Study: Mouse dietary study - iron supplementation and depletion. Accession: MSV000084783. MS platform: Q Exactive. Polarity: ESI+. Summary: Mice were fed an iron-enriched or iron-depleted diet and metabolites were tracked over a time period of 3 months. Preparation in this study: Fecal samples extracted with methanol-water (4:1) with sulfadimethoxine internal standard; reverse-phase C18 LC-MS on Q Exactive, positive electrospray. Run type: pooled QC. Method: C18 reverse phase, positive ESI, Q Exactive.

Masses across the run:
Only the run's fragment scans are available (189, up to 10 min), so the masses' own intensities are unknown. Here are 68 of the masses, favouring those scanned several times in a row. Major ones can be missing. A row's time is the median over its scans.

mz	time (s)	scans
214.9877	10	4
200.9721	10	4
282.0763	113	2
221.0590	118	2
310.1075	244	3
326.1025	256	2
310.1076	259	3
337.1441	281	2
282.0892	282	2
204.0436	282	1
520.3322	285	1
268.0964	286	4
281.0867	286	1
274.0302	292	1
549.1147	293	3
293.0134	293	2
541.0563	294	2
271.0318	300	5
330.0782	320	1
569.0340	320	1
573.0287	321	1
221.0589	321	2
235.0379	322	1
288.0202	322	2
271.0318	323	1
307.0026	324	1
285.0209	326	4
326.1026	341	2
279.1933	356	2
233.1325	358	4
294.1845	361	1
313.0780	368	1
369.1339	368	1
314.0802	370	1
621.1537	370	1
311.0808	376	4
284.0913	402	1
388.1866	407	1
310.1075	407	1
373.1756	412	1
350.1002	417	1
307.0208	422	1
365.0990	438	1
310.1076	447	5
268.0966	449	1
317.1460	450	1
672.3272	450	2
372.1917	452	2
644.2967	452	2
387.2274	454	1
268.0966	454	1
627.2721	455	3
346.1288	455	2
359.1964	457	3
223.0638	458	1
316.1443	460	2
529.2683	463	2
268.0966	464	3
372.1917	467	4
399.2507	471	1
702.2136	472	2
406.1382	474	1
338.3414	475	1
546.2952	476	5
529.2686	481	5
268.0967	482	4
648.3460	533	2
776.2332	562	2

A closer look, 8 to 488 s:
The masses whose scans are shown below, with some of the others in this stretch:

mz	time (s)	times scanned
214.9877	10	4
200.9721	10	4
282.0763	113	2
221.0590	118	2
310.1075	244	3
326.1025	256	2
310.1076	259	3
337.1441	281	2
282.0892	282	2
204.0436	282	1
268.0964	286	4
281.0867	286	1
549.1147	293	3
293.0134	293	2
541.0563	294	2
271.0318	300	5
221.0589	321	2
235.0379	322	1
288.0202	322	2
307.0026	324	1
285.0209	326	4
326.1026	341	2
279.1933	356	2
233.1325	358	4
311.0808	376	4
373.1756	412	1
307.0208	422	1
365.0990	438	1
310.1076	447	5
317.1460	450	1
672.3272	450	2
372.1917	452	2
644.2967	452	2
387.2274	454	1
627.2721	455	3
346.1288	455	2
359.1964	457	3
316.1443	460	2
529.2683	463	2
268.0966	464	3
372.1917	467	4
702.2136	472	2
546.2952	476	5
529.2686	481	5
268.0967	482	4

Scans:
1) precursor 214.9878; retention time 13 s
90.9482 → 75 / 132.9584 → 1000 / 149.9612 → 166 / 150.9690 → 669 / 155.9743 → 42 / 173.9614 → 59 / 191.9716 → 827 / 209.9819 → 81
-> Likely inorganic or metal-containing ion.

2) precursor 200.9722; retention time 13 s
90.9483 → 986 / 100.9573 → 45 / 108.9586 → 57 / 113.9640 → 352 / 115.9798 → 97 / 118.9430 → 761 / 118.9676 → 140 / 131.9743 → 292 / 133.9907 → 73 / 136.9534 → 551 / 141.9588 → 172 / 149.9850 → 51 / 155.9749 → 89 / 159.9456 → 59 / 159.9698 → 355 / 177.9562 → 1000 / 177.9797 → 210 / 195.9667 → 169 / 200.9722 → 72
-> Likely inorganic or metal-containing ion.

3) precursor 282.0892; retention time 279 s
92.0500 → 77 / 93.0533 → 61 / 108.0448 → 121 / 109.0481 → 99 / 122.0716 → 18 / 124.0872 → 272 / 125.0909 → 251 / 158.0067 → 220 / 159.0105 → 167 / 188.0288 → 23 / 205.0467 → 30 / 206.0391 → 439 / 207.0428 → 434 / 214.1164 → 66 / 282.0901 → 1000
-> Small ions: 108.0448 C6H6NO+, 92.0500 C6H6N+.

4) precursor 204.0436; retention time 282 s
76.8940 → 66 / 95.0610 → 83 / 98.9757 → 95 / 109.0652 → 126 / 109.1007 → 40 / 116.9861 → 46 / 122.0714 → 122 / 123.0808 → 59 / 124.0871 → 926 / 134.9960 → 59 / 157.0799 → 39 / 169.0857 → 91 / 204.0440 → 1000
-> Precursor loses SO3 to 124.0871. Ion formula probably C6H10N3O3S+. This spectrum alone may not be enough to confirm it.

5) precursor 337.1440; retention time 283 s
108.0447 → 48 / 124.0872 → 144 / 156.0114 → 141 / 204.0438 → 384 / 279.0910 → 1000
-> No confident match or formula.

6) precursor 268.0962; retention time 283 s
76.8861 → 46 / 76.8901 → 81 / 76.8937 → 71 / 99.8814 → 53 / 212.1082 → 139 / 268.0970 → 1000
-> Ion formula probably C16H14NO3+.

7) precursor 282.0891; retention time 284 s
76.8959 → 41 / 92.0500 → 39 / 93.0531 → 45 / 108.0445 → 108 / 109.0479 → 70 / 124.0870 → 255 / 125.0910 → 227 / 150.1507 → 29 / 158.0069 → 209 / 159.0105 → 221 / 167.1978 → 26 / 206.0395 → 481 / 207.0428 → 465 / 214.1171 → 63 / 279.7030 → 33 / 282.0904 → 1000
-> Small ions: 124.0870 C6H10N3+, 92.0500 C6H6N+.

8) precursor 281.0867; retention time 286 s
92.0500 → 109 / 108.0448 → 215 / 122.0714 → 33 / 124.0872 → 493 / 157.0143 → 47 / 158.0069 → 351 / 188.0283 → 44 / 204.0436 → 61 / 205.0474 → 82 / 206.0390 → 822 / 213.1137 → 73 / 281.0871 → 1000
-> Small ions: 108.0448 C6H6NO+, 92.0500 C6H6N+.

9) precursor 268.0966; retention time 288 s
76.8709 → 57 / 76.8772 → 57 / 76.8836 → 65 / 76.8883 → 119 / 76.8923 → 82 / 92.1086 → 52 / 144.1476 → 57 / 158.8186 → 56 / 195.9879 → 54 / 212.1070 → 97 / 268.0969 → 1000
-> Ion formula probably C16H14NO3+. This scan alone may not settle the call.

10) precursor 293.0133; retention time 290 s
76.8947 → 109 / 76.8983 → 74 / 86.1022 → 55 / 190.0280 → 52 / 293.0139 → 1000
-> Composition C9H10N4NaO2S2+; not identified further. This ion alone may not settle the call.

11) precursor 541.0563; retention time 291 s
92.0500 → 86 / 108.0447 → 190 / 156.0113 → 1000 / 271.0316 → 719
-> Possibly a dimer of the ion at 271.0316. Small ions: 108.0447 C6H6NO+, 92.0500 C6H6N+.

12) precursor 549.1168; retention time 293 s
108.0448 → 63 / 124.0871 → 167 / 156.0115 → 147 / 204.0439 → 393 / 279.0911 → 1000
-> Small ions: 124.0871 C6H10N3+, 108.0448 C6H6NO+.

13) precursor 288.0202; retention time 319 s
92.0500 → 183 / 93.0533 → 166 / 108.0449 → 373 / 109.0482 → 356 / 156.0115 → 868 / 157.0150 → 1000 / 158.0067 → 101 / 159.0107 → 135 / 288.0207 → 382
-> Assigned product ions: 159.0107 C6H7O3S+, 156.0115 C6H6NO2S+, 108.0449 C6H6NO+, 92.0500 C6H6N+. Composition C10H11ClN3O3S+; not identified further.

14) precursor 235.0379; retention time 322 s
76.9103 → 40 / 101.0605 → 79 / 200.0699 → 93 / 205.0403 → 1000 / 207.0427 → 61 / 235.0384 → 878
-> Ion formula probably C10H8ClN4O+.

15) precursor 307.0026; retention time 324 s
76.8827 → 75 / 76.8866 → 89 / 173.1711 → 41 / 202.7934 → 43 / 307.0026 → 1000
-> Composition C10H9ClN4NaO2S+; not identified further. This ion alone may not settle the call.

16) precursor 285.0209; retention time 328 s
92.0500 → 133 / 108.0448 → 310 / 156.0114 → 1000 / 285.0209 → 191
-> Fragments: 156.0114 C6H6NO2S+, 108.0448 C6H6NO+. C10H9ClN4O2S, seen as [M+H]+. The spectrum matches Sulfachloropyridazine, Nc1ccc(S(=O)(=O)Nc2ccc(Cl)nn2)cc1 (MSI level 2). Class: Benzenoids / Benzene and substituted derivatives.

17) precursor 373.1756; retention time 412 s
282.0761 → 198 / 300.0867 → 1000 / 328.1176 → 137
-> Precursor loses C2H7N to 328.1176. Formula candidates: C20H25N2O5+ 0.52. If right, neutral C20H24N2O5, [M+H]+. Assuming C20H25N2O5+: fragments: 328.1176 C18H18NO5+, 300.0867 C16H14NO5+.

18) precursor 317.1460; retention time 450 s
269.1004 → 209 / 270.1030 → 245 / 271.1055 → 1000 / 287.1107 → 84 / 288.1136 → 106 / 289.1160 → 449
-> Precursor loses C2H4 to 289.1160, C2H6O to 271.1055.

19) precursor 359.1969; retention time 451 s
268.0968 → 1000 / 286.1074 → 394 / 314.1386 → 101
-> Precursor loses C2H7N to 314.1386. Ion formula probably C20H27N2O4+. Much of the strong signal is not assigned to this ion.

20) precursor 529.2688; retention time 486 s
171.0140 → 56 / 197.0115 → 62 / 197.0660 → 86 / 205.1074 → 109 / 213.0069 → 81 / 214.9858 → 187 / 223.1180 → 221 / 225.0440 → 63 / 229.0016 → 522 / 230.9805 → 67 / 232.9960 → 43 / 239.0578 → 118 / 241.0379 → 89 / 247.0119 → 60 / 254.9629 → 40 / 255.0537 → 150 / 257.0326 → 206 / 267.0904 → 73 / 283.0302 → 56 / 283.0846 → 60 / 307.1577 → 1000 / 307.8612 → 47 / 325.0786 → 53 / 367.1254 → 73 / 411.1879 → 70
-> Formula candidates: C23H45O11S+ 0.73. If right, neutral C23H44O11S, [M+H]+. Assuming C23H45O11S+: peaks explained: 307.1577 C14H27O5S+, 229.0016 C5H9O8S+, 223.1180 C9H19O6+.

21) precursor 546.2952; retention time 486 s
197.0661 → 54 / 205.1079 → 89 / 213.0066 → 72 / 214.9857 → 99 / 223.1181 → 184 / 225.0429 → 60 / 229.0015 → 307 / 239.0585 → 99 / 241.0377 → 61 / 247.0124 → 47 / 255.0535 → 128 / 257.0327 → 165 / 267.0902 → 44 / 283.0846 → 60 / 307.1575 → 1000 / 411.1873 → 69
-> Formula candidates: C23H48NO11S+ 0.41.

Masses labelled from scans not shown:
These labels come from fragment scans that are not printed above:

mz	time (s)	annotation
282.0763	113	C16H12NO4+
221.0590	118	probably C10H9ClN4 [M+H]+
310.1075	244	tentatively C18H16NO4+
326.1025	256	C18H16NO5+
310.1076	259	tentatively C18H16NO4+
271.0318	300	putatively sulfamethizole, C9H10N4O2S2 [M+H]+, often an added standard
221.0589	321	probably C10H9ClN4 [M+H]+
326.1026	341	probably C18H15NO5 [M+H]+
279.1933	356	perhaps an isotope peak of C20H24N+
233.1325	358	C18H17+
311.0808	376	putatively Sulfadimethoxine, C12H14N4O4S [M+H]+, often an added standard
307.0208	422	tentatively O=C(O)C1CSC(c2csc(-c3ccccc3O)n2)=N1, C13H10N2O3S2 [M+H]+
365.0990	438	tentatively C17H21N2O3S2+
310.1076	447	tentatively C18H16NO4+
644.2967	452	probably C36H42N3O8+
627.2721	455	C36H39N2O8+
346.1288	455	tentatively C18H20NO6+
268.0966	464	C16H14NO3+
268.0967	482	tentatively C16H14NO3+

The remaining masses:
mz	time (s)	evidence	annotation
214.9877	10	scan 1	probably an inorganic or metal-containing ion
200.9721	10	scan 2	probably an inorganic or metal-containing ion
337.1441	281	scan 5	unassigned
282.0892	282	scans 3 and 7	unassigned
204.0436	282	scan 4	tentatively C6H10N3O3S+
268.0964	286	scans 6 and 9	tentatively C16H14NO3+
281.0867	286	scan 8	unassigned
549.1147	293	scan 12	unassigned
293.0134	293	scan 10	probably C9H10N4NaO2S2+
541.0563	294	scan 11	unassigned
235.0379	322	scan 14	tentatively C10H8ClN4O+
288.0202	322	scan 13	C10H11ClN3O3S+
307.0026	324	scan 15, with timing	probably [M+Na]+ of the molecule that gives 285.0209 (putatively Sulfachloropyridazine), often an added standard
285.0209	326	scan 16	putatively Sulfachloropyridazine, C10H9ClN4O2S [M+H]+, often an added standard
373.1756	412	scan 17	unassigned
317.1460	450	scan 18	unassigned
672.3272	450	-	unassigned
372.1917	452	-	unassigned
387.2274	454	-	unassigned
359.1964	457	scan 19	tentatively C20H27N2O4+ (the spectrum may be mixed)
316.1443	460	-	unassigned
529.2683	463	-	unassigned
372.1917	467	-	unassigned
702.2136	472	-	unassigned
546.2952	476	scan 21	unassigned
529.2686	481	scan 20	unassigned

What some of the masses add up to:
- At 326 s, 2 masses probably come from one molecule, putatively Sulfachloropyridazine (C10H9ClN4O2S), often an added standard: 285.0209 [M+H]+ and 307.0026 [M+Na]+.